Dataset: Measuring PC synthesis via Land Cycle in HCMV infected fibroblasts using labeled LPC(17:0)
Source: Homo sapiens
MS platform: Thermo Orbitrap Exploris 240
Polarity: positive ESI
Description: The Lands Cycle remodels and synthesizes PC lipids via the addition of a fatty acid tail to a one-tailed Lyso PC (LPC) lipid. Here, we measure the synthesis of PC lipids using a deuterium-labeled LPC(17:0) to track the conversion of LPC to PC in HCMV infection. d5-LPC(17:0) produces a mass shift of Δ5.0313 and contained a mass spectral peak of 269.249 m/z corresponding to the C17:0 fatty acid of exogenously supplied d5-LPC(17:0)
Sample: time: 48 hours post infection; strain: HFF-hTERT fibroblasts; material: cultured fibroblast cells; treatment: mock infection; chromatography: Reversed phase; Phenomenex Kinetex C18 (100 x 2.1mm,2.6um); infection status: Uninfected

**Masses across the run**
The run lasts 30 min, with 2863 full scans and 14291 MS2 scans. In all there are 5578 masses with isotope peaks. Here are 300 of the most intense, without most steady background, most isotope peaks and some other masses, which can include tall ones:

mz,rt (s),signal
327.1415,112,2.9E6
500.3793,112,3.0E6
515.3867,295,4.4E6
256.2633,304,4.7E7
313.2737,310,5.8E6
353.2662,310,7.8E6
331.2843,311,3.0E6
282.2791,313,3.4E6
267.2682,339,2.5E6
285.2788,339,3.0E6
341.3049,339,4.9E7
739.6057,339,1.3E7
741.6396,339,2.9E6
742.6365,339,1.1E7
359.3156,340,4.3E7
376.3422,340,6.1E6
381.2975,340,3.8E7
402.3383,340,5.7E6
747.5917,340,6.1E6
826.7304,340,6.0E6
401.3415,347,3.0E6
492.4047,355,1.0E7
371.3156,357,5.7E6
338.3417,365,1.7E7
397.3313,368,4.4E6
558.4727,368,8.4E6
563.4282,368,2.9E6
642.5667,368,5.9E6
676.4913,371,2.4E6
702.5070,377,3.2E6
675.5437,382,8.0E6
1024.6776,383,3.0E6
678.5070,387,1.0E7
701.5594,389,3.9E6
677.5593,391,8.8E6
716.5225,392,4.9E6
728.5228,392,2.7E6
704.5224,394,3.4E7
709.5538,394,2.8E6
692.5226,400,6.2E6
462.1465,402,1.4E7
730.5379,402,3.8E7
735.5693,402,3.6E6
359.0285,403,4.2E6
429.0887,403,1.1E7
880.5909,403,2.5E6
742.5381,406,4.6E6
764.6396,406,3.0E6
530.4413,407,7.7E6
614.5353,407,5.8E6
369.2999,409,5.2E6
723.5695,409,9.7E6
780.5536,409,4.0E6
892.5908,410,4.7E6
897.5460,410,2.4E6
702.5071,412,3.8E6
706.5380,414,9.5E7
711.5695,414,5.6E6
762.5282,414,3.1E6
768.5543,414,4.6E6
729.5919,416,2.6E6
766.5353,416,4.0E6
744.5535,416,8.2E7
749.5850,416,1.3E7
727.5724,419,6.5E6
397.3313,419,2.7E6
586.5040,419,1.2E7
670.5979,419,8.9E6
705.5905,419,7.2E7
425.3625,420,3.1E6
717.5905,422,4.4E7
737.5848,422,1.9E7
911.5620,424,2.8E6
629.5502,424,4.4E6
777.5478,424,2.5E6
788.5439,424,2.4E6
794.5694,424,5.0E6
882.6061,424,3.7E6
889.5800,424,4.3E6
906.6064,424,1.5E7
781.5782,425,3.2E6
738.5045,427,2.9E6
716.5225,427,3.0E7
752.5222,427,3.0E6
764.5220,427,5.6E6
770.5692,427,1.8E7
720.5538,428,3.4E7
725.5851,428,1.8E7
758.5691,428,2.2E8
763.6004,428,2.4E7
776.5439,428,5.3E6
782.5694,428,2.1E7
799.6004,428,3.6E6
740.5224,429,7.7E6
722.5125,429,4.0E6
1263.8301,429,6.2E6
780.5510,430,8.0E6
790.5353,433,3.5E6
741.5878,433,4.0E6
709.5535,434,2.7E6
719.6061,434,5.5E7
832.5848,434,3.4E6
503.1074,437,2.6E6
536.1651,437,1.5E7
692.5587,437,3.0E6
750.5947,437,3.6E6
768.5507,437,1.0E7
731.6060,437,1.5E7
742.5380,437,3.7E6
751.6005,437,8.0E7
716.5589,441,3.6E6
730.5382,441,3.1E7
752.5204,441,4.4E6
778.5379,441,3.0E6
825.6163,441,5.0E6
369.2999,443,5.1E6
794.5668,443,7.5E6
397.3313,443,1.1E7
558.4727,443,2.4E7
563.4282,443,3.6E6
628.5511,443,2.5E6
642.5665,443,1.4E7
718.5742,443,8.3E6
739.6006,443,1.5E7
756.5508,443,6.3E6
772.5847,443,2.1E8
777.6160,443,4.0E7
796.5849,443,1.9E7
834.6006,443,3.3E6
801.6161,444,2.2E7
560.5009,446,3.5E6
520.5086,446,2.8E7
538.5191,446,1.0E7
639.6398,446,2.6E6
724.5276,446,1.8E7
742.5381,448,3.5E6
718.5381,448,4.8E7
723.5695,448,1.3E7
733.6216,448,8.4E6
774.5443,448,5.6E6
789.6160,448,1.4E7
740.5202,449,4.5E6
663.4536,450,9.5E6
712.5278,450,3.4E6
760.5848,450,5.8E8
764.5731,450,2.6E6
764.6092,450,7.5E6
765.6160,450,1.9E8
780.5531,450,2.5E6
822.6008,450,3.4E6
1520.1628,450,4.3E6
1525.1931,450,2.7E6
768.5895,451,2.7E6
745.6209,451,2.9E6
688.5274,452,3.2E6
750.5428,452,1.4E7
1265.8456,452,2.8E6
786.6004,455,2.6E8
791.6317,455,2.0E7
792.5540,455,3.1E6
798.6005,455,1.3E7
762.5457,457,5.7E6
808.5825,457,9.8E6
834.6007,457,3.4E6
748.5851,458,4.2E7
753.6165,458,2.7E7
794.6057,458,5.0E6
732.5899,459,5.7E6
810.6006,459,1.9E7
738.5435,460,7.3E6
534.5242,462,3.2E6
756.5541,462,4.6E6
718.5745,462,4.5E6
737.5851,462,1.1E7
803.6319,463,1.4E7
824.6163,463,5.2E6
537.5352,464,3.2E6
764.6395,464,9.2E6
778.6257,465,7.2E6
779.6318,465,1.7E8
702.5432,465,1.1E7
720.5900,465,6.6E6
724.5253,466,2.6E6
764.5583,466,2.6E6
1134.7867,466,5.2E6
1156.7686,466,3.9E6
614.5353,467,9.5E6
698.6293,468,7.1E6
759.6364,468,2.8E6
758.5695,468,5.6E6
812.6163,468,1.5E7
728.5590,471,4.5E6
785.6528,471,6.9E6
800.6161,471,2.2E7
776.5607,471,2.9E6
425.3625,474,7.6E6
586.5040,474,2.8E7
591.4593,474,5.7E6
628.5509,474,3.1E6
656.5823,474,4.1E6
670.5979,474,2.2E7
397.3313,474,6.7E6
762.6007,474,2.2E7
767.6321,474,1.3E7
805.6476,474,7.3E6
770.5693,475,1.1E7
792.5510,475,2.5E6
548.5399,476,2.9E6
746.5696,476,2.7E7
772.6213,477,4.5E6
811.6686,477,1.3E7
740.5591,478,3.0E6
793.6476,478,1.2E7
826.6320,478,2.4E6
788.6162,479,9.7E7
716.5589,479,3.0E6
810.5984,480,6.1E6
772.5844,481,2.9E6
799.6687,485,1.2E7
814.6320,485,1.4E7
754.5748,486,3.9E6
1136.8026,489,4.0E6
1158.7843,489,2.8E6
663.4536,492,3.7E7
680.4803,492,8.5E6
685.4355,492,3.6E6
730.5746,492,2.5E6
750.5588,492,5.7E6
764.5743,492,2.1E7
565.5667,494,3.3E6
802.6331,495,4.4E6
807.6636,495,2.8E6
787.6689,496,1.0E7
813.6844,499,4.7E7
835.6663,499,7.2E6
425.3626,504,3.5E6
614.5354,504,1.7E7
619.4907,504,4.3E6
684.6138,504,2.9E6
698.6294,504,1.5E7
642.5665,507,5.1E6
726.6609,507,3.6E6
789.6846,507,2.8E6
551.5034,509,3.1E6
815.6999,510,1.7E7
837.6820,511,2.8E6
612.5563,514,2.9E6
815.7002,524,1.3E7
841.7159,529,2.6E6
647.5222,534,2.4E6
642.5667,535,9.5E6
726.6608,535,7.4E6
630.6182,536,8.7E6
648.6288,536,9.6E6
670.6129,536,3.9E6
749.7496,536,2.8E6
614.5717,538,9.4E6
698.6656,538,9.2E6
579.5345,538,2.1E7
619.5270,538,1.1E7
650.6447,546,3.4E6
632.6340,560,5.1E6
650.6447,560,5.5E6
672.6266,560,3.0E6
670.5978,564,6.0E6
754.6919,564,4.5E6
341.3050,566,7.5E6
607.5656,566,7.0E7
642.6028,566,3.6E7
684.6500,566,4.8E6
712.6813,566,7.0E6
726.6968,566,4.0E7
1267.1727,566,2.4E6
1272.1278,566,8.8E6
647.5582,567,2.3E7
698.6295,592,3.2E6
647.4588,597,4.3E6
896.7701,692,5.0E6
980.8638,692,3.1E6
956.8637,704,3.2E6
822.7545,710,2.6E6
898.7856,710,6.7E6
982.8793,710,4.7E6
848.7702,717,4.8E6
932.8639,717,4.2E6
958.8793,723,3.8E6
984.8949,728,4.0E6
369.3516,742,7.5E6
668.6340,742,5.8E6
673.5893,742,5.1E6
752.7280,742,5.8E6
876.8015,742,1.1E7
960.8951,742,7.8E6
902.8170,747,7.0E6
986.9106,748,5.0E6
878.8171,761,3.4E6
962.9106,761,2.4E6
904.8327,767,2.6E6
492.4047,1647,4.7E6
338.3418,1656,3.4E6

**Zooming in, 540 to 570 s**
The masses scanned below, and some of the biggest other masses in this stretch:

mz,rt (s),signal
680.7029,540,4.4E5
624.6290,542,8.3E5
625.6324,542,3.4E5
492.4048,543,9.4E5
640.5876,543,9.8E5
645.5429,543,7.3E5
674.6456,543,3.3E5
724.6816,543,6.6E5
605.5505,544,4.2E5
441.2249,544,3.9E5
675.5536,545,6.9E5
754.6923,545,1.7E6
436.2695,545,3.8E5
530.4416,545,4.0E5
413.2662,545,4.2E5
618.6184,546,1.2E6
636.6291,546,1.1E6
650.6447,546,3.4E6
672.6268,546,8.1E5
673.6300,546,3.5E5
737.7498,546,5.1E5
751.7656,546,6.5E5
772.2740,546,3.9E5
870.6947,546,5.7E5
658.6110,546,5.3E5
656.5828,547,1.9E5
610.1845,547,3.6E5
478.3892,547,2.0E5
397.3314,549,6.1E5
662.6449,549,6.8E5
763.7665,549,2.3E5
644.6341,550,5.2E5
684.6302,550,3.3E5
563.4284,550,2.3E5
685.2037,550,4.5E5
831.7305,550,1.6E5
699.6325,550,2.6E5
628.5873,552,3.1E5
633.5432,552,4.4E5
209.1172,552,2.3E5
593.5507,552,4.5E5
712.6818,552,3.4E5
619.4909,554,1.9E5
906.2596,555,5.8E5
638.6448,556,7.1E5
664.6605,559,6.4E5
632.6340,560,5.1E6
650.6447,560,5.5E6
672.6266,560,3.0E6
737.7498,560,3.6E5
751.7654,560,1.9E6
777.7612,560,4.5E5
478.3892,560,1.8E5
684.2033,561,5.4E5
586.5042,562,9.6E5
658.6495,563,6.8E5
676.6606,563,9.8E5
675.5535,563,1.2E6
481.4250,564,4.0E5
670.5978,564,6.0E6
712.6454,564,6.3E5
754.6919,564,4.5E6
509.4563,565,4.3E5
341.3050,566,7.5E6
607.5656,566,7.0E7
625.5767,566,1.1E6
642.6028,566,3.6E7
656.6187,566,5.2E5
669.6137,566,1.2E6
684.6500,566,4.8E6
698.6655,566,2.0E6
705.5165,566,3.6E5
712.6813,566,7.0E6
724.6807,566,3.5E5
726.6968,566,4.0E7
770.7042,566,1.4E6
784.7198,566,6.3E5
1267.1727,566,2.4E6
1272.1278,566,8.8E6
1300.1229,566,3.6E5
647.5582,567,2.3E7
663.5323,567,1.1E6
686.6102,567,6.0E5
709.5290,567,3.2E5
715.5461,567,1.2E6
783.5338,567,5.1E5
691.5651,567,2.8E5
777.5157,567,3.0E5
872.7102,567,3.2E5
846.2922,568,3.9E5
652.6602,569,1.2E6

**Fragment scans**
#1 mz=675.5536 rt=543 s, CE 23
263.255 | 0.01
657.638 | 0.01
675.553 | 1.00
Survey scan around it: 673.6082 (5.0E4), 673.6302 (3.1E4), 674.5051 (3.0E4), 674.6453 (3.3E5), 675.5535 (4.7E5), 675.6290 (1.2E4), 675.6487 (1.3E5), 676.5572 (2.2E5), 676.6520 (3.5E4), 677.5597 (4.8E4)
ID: Best ion formula, uncertain: C40H76NaO6+. Another ion of the same compound would help confirm this.

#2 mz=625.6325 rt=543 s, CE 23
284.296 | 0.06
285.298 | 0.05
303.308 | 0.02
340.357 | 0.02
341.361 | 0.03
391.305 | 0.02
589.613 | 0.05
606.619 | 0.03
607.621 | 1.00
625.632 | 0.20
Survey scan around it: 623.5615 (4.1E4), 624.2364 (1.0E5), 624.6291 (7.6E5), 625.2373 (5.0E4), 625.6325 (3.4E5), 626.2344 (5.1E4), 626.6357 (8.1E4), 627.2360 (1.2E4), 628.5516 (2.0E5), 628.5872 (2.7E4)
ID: The ion is C40H82NO3+. The selected precursor is its M+1 isotope peak.

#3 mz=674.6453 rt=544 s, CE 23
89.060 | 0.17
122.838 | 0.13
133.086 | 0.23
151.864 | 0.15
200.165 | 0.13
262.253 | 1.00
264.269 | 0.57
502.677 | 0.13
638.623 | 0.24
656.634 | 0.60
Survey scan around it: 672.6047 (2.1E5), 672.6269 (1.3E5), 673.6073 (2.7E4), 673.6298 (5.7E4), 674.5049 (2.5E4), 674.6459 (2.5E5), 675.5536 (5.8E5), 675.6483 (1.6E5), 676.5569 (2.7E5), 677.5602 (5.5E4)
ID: Tentatively the lipid Cer 44:3;O2 (C44H83NO3, [M+H]+).
Assigned peaks: m/z 200.165 C11H22NO2+ | m/z 262.253 C18H32N+ | m/z 264.269 C18H34N+ | m/z 638.623 C44H80NO+ (loss of 2 H2O) | m/z 656.634 C44H82NO2+ (loss of H2O)

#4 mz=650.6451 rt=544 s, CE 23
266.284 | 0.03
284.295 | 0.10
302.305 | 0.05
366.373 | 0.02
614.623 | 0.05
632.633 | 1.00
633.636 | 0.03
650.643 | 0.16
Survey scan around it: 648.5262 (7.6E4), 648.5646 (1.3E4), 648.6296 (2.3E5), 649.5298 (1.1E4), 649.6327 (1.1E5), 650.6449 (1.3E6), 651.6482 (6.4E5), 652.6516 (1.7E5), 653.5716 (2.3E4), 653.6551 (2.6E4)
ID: Tentatively the lipid Cer 42:1;O2 (C42H83NO3, [M+H]+).
Assigned peaks: m/z 284.295 C18H38NO+ | m/z 302.305 C18H40NO2+ | m/z 614.623 C42H80NO+ (loss of 2 H2O) | m/z 632.633 C42H82NO2+ (loss of H2O) | m/z 650.643 C42H84NO3+ (precursor)

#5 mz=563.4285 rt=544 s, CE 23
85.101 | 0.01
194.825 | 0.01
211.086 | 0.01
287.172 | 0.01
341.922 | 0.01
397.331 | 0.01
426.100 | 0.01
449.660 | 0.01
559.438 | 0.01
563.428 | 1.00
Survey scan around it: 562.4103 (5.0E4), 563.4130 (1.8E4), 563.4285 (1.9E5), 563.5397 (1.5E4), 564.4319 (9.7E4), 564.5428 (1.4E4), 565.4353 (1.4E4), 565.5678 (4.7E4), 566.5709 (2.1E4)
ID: Best ion formula, uncertain: C32H60NaO6+. This scan alone may not settle the call.

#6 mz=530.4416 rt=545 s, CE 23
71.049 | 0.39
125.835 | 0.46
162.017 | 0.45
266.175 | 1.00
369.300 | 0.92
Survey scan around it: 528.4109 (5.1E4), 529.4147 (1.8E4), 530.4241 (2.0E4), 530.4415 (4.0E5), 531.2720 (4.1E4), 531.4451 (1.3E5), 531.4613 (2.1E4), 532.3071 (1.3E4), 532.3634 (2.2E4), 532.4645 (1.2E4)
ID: Best ion formula, uncertain: C30H60NO6+.
Assigned peaks: m/z 71.049 C4H7O+ | m/z 266.175 C15H24NO3+ | m/z 369.300 C22H41O4+

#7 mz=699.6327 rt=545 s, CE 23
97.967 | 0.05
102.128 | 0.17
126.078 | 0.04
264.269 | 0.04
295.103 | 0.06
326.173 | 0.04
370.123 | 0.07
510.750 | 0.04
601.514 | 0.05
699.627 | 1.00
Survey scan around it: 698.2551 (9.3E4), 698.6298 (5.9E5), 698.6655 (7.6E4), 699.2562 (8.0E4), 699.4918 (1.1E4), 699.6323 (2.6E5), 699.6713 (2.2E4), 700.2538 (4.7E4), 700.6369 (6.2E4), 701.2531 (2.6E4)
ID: Best ion formula, uncertain: C42H84NO6+. The selected precursor is its M+1 isotope peak.

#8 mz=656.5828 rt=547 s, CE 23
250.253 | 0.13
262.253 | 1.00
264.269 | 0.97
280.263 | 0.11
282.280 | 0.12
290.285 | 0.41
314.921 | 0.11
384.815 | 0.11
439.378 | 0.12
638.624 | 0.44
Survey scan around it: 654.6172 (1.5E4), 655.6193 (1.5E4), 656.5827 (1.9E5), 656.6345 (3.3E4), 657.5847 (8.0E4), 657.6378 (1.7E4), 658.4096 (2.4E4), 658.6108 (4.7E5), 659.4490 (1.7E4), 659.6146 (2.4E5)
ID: The ion is C39H78NO6+. Likely class: Glycerolipids. This scan alone may not settle the call.
Assigned peaks: m/z 250.253 C17H32N+ | m/z 262.253 C18H32N+ | m/z 264.269 C18H34N+ | m/z 280.263 C18H34NO+ | m/z 282.280 C18H36NO+ | m/z 290.285 C20H36N+ | m/z 439.378 C27H51O4+

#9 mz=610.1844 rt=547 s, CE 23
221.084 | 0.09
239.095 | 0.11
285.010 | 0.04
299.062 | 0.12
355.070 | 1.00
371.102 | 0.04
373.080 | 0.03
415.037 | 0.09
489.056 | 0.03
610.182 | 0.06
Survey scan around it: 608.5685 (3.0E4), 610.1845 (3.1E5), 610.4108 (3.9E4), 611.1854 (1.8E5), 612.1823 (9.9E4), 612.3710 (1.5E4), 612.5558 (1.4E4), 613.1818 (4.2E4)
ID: Reads as siloxane background ion.

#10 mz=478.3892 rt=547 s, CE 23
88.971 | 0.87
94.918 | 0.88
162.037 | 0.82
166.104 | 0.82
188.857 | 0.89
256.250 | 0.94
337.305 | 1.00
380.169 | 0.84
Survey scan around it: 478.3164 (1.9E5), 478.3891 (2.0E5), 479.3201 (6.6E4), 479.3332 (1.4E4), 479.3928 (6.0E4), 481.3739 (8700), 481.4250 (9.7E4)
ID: Best ion formula, uncertain: C29H52NO4+. This scan alone may not settle the call. Much of the strong signal is not assigned to this ion.

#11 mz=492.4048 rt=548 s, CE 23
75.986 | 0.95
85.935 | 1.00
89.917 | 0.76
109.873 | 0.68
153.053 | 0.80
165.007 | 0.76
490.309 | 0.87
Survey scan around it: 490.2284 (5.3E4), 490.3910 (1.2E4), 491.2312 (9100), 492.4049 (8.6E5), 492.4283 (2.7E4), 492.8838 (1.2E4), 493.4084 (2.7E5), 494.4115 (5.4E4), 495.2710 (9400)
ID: Best ion formula, uncertain: C30H54NO4+. This scan alone may not settle the call. Much of the strong signal is not assigned to this ion.

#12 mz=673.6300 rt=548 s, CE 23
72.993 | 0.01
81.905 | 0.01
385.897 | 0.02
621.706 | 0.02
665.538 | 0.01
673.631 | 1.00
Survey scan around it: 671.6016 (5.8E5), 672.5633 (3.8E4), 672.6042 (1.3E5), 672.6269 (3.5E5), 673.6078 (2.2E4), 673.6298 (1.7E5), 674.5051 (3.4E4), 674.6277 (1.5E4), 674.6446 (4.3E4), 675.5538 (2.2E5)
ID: Reads as inorganic or metal-containing ion.

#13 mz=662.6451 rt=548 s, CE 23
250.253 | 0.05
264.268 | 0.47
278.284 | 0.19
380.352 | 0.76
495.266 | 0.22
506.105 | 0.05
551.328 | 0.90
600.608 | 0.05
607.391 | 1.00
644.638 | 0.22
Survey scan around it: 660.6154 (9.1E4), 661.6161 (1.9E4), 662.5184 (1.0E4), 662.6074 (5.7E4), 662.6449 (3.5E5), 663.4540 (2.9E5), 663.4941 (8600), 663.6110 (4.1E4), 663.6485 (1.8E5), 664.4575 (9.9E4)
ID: Best ion formula, uncertain: C43H84NO3+. Much of the strong signal is not assigned to this ion.

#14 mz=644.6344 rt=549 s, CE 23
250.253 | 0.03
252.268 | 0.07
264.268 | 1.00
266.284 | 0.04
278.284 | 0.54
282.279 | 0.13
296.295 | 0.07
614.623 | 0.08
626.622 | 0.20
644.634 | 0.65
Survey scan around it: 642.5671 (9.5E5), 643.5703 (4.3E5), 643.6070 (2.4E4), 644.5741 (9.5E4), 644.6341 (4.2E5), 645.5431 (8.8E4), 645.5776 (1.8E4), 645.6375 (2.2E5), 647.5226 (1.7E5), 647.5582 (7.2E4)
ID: The ion is C43H82NO2+. Likely class: Sphingolipids.
Assigned peaks: m/z 252.268 C17H34N+ | m/z 264.268 C18H34N+ | m/z 266.284 C18H36N+ | m/z 278.284 C19H36N+ | m/z 282.279 C18H36NO+ | m/z 296.295 C19H38NO+ | m/z 614.623 C42H80NO+ (loss of CH2O) | m/z 626.622 C43H80NO+ (loss of H2O) | m/z 644.634 C43H82NO2+ (precursor)

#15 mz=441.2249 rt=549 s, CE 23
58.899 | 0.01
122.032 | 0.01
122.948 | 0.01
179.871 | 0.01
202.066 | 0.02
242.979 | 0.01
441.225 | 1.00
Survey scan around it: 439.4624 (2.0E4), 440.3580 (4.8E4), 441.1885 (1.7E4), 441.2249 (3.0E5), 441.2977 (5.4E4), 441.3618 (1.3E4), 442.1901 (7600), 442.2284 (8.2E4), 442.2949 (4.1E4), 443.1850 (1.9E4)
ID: Best ion formula, uncertain: C24H34NaO6+. Another ion of the same compound would help confirm this.

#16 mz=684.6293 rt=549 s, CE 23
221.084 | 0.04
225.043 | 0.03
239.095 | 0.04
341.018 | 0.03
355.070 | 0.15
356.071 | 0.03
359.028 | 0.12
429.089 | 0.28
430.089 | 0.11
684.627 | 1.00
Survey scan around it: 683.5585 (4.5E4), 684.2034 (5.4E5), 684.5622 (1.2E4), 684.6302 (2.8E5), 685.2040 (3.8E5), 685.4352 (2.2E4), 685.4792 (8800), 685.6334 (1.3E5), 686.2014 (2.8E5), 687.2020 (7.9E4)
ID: Reads as siloxane background ion. The spectrum may be mixed.

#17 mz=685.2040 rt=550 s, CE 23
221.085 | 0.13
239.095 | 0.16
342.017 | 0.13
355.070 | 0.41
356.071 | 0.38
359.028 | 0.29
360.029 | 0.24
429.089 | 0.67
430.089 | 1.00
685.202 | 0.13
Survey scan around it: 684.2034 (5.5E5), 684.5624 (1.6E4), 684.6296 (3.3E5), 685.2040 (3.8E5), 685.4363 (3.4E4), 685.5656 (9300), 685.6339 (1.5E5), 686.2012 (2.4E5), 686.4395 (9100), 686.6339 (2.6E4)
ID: Reads as siloxane background ion. The spectrum may be mixed.

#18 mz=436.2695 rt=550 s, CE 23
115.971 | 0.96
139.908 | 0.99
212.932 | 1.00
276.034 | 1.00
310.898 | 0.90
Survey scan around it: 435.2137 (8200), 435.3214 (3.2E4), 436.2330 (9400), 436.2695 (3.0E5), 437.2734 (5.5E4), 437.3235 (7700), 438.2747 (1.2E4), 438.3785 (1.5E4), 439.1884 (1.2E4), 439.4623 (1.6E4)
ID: Best ion formula, uncertain: C24H38NO6+. This scan alone may not settle the call. Much of the strong signal is not assigned to this ion.

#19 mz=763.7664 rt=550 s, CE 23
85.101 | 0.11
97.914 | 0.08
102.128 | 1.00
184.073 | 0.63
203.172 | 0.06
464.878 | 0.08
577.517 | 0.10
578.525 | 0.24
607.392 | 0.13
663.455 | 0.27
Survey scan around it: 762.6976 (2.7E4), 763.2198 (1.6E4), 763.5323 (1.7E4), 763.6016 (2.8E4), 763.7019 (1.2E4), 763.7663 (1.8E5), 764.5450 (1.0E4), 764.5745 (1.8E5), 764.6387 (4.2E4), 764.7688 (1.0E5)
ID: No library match. No confident formula.

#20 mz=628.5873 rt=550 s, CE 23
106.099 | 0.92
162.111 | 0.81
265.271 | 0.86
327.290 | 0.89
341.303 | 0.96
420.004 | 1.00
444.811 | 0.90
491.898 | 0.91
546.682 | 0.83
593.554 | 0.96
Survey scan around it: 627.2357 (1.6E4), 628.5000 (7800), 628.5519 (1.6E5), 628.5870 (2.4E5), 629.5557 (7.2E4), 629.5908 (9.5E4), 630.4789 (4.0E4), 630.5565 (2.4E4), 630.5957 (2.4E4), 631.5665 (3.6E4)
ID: Best ion formula, uncertain: C38H78NO5+.

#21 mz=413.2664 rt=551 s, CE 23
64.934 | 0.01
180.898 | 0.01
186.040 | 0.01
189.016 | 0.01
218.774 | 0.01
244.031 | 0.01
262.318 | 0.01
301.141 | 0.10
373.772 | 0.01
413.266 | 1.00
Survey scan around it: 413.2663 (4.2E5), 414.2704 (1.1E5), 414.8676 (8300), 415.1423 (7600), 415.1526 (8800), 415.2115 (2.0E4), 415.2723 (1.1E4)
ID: Tentatively Dioctyl Phthalate, CCCCCCCCOC(=O)c1ccccc1C(=O)OCCCCCCCC or a related isomer (C24H38O4, [M+Na]+). Likely class: Benzene and substituted derivatives.
Assigned peaks: m/z 189.016 C8H6NaO4+ | m/z 301.141 C16H22NaO4+ | m/z 413.266 C24H38NaO4+ (precursor)

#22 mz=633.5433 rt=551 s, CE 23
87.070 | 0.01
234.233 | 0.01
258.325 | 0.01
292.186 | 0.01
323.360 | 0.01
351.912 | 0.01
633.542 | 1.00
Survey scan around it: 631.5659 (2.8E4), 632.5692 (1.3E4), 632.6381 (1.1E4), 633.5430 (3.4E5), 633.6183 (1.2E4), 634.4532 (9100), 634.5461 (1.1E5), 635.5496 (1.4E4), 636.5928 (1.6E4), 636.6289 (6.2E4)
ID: Best ion formula, uncertain: C38H74NaO5+. Another ion of the same compound would help confirm this.

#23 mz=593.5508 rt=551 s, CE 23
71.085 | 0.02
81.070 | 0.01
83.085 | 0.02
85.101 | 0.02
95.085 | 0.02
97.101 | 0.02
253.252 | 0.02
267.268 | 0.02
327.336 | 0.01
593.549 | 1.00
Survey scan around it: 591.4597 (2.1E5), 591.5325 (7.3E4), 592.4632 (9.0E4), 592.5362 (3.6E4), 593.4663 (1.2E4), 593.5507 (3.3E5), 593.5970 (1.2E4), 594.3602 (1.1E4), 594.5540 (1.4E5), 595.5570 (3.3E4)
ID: Best ion formula, uncertain: C38H73O4+.
Assigned peaks: m/z 71.085 C5H11+ | m/z 81.070 C6H9+ | m/z 83.085 C6H11+ | m/z 85.101 C6H13+ | m/z 95.085 C7H11+ | m/z 97.101 C7H13+ | m/z 253.252 C17H33O+ | m/z 267.268 C18H35O+ | m/z 593.549 C38H73O4+ (precursor)

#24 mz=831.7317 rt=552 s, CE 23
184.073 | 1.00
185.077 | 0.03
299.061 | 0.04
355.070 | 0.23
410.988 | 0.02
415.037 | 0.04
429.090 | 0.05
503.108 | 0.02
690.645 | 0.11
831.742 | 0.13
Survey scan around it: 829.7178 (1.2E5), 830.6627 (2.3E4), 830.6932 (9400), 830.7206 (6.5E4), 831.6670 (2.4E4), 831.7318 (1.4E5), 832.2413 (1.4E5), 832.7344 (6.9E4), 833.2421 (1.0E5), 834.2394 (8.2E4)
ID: Likely the lipid SM 43:0;O2 (C48H99N2O6P, [M+H]+). The spectrum may be mixed.
Assigned peaks: m/z 184.073 C5H15NO4P+

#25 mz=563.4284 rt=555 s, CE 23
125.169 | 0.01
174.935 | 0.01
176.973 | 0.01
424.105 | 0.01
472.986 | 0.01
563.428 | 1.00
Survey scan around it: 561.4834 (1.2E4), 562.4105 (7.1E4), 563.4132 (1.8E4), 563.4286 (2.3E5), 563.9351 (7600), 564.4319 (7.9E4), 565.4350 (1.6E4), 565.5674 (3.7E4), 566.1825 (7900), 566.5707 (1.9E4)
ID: Best ion formula, uncertain: C32H60NaO6+. This scan alone may not settle the call.

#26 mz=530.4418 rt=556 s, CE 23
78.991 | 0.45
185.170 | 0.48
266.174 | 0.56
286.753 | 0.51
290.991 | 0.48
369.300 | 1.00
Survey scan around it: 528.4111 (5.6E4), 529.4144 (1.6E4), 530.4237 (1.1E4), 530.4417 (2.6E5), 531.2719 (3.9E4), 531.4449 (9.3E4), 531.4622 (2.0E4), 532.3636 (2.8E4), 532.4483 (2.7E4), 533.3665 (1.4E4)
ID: Best ion formula, uncertain: C30H60NO6+. This scan alone may not settle the call.

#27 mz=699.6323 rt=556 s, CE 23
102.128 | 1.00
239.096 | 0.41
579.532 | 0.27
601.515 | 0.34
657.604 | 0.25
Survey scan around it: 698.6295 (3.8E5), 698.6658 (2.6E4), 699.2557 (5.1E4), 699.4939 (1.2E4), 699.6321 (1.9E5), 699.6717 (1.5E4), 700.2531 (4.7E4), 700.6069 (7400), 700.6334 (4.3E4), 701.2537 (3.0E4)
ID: Best ion formula, uncertain: C42H84NO6+. The selected precursor is its M+1 isotope peak.

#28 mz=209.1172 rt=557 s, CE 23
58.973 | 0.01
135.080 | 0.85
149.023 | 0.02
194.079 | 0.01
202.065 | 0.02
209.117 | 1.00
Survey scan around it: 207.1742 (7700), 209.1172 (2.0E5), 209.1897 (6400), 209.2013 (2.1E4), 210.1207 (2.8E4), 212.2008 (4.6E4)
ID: Likely formula C12H16O3 ([M+H]+, ion C12H17O3+).
Assigned peaks: m/z 135.080 C9H11O+ (loss of C3H6O2) | m/z 209.117 C12H17O3+ (precursor)

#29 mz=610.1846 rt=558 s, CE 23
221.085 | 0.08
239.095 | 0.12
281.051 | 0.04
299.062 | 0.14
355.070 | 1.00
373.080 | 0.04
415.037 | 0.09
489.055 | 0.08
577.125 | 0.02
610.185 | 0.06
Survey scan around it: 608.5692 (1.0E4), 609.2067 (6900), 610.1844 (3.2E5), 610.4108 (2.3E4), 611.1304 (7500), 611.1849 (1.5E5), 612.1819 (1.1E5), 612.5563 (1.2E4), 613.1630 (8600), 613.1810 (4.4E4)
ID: Reads as siloxane background ion.

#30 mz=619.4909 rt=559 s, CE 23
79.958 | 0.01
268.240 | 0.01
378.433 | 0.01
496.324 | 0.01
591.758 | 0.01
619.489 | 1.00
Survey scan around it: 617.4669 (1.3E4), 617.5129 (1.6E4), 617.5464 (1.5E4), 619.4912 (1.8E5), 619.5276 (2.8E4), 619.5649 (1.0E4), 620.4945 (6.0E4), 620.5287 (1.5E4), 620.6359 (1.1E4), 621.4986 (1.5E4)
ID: The ion is C36H68NaO6+. Another ion of the same compound would help confirm this.

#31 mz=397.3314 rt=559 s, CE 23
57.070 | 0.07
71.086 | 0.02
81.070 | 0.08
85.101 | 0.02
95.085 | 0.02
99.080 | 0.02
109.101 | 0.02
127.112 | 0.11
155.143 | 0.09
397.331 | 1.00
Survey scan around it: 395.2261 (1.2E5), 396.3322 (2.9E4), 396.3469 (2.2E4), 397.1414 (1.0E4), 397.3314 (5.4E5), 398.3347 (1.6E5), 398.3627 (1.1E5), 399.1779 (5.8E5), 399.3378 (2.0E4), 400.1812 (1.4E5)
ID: The ion is C24H45O4+. Likely class: Fatty Acyls.
Assigned peaks: m/z 57.070 C4H9+ | m/z 71.086 C5H11+ | m/z 81.070 C6H9+ | m/z 85.101 C6H13+ | m/z 95.085 C7H11+ | m/z 99.080 C6H11O+ | m/z 109.101 C8H13+ | m/z 127.112 C8H15O+ | m/z 155.143 C10H19O+ | m/z 397.331 C24H45O4+ (precursor)

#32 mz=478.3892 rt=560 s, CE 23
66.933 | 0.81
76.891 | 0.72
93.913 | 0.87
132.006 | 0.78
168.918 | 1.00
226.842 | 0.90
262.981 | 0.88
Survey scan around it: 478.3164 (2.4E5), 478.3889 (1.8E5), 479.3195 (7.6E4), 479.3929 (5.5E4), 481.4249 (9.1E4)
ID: Best ion formula, uncertain: C29H52NO4+. This scan alone may not settle the call. Much of the strong signal is not assigned to this ion. The spectrum may be mixed.

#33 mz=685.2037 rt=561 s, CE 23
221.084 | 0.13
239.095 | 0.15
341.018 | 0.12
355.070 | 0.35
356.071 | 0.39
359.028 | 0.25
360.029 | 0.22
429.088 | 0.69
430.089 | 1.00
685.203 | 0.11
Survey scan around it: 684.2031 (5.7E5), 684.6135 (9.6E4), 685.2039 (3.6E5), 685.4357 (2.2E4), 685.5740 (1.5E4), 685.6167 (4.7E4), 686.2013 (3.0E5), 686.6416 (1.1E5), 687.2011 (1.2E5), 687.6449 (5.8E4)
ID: Reads as siloxane background ion.

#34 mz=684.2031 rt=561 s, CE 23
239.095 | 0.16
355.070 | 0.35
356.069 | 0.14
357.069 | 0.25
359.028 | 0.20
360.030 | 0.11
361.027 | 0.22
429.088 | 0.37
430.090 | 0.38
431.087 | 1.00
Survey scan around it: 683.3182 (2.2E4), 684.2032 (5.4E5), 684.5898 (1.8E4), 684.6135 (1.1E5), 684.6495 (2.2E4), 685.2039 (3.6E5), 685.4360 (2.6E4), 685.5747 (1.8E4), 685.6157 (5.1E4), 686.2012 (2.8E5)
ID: Reads as siloxane background ion. This scan alone may not settle the call.

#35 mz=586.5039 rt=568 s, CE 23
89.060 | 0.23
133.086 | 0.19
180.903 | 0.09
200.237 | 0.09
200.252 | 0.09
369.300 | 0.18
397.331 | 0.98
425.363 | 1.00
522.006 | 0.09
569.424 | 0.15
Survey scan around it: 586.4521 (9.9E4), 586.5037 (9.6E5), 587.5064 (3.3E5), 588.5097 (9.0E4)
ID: Best ion formula, uncertain: C34H68NO6+.
Assigned peaks: m/z 200.237 C13H30N+ | m/z 369.300 C22H41O4+ | m/z 397.331 C24H45O4+ | m/z 425.363 C26H49O4+

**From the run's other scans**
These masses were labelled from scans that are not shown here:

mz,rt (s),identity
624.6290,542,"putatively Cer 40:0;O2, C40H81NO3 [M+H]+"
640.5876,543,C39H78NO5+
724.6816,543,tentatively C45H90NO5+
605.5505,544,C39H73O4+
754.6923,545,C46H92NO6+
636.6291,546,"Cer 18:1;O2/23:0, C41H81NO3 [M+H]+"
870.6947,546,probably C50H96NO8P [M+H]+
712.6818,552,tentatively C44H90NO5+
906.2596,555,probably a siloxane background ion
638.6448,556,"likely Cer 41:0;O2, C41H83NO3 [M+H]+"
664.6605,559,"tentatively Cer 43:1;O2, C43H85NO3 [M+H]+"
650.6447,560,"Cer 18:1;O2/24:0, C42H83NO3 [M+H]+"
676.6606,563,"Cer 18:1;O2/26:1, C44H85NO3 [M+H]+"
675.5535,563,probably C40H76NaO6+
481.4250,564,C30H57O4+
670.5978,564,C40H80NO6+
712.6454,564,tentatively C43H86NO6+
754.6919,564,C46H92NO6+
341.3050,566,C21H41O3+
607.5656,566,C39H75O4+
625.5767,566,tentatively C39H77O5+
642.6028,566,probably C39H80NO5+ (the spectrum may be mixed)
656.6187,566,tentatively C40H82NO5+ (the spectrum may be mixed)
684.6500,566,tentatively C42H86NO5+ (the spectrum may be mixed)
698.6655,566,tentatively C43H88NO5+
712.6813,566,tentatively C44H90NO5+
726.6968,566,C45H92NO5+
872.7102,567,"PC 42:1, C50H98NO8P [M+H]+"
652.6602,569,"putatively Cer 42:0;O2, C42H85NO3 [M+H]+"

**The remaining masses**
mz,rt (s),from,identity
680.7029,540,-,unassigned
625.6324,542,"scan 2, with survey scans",probably an isotope peak of 624.6290
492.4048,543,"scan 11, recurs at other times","tentatively C30H54NO4+ (the spectrum may be mixed) (perhaps background, or a peak's tail)"
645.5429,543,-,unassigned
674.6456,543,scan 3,"tentatively Cer 44:3;O2, C44H83NO3 [M+H]+"
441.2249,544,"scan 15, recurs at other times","tentatively C24H34NaO6+ (perhaps background, or a peak's tail)"
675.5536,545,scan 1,tentatively C40H76NaO6+
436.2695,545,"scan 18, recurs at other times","tentatively C24H38NO6+ (the spectrum may be mixed) (perhaps background, or a peak's tail)"
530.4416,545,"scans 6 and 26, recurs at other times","tentatively C30H60NO6+ (perhaps background, or a peak's tail)"
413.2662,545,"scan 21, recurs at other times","tentatively Dioctyl Phthalate or an isomer, C24H38O4 [M+Na]+, usually a lab contaminant (perhaps background, or a peak's tail)"
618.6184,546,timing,probably [M+H-H2O]+ of the molecule that gives 636.6291 (Cer 18:1;O2/23:0)
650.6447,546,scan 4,"tentatively Cer 42:1;O2, C42H83NO3 [M+H]+"
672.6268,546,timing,probably [M+Na]+ of the molecule that gives 650.6447 (tentatively Cer 42:1;O2)
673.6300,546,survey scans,probably an isotope peak of 672.6268
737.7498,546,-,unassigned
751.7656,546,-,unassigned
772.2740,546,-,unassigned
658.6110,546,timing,probably [M+Na]+ of the molecule that gives 636.6291 (Cer 18:1;O2/23:0)
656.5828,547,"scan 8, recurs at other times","probably C39H78NO6+ (perhaps background, or a peak's tail)"
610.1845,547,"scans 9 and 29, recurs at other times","probably a siloxane background ion (perhaps background, or a peak's tail)"
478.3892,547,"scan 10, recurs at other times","tentatively C29H52NO4+ (the spectrum may be mixed) (perhaps background, or a peak's tail)"
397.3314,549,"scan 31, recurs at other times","C24H45O4+ (perhaps background, or a peak's tail)"
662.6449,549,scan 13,tentatively C43H84NO3+ (the spectrum may be mixed)
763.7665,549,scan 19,unassigned
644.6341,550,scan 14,C43H82NO2+
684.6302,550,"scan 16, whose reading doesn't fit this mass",unassigned
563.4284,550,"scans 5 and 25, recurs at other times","tentatively C32H60NaO6+ (perhaps background, or a peak's tail)"
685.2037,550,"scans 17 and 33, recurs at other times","probably a siloxane background ion (perhaps background, or a peak's tail)"
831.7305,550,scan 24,"likely SM 43:0;O2, C48H99N2O6P [M+H]+ (the spectrum may be mixed)"
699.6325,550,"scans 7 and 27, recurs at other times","perhaps an isotope peak of C42H84NO6+ (perhaps background, or a peak's tail)"
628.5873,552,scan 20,tentatively C38H78NO5+
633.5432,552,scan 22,tentatively C38H74NaO5+
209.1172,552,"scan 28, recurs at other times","probably C12H16O3 [M+H]+ (perhaps background, or a peak's tail)"
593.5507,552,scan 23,tentatively C38H73O4+
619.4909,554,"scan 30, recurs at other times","probably C36H68NaO6+ (perhaps background, or a peak's tail)"
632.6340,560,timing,probably [M+H-H2O]+ of the molecule that gives 650.6447 (Cer 18:1;O2/24:0)
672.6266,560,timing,probably [M+Na]+ of the molecule that gives 650.6447 (Cer 18:1;O2/24:0)
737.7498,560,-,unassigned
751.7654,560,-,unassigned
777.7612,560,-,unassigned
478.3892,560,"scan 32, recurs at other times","tentatively C29H52NO4+ (the spectrum may be mixed) (perhaps background, or a peak's tail)"
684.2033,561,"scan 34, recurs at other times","probably a siloxane background ion (perhaps background, or a peak's tail)"
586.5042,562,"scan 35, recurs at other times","tentatively C34H68NO6+ (perhaps background, or a peak's tail)"
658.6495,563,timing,probably [M+H-H2O]+ of the molecule that gives 676.6606 (Cer 18:1;O2/26:1)
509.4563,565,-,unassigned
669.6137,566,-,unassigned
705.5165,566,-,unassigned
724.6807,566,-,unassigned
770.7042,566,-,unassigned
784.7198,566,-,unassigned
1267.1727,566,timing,probably [2M+NH4]+ of the molecule that gives 625.5767 (tentatively C39H76O5)
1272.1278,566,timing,probably [2M+Na]+ of the molecule that gives 642.6028 (C39H76O5)
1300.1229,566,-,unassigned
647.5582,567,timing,probably [M+Na]+ of the molecule that gives 642.6028 (C39H76O5)
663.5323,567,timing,probably [M+K]+ of the molecule that gives 642.6028 (C39H76O5)
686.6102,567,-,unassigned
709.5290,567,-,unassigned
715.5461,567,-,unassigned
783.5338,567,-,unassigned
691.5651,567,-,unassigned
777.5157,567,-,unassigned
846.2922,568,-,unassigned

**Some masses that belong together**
- At 546 s, 3 masses probably come from one molecule, Cer 18:1;O2/23:0 (C41H81NO3): 636.6291 [M+H]+, 658.6110 [M+Na]+ and 618.6184 [M+H-H2O]+.
- At 546 s, 2 masses probably come from one molecule, tentatively Cer 42:1;O2 (C42H83NO3): 650.6447 [M+H]+ and 672.6268 [M+Na]+.
- At 560 s, 3 masses probably come from one molecule, Cer 18:1;O2/24:0 (C42H83NO3): 650.6447 [M+H]+, 672.6266 [M+Na]+ and 632.6340 [M+H-H2O]+.
- At 563 s, 2 masses probably come from one molecule, Cer 18:1;O2/26:1 (C44H85NO3): 676.6606 [M+H]+ and 658.6495 [M+H-H2O]+.
- At 566 s, 4 masses probably come from one molecule, C39H76O5: 642.6028 [M+NH4]+, 647.5582 [M+Na]+, 663.5323 [M+K]+ and 1272.1278 [2M+Na]+.
- At 566 s, 2 masses probably come from one molecule, C39H76O5: 625.5767 [M+H]+ and 1267.1727 [2M+NH4]+.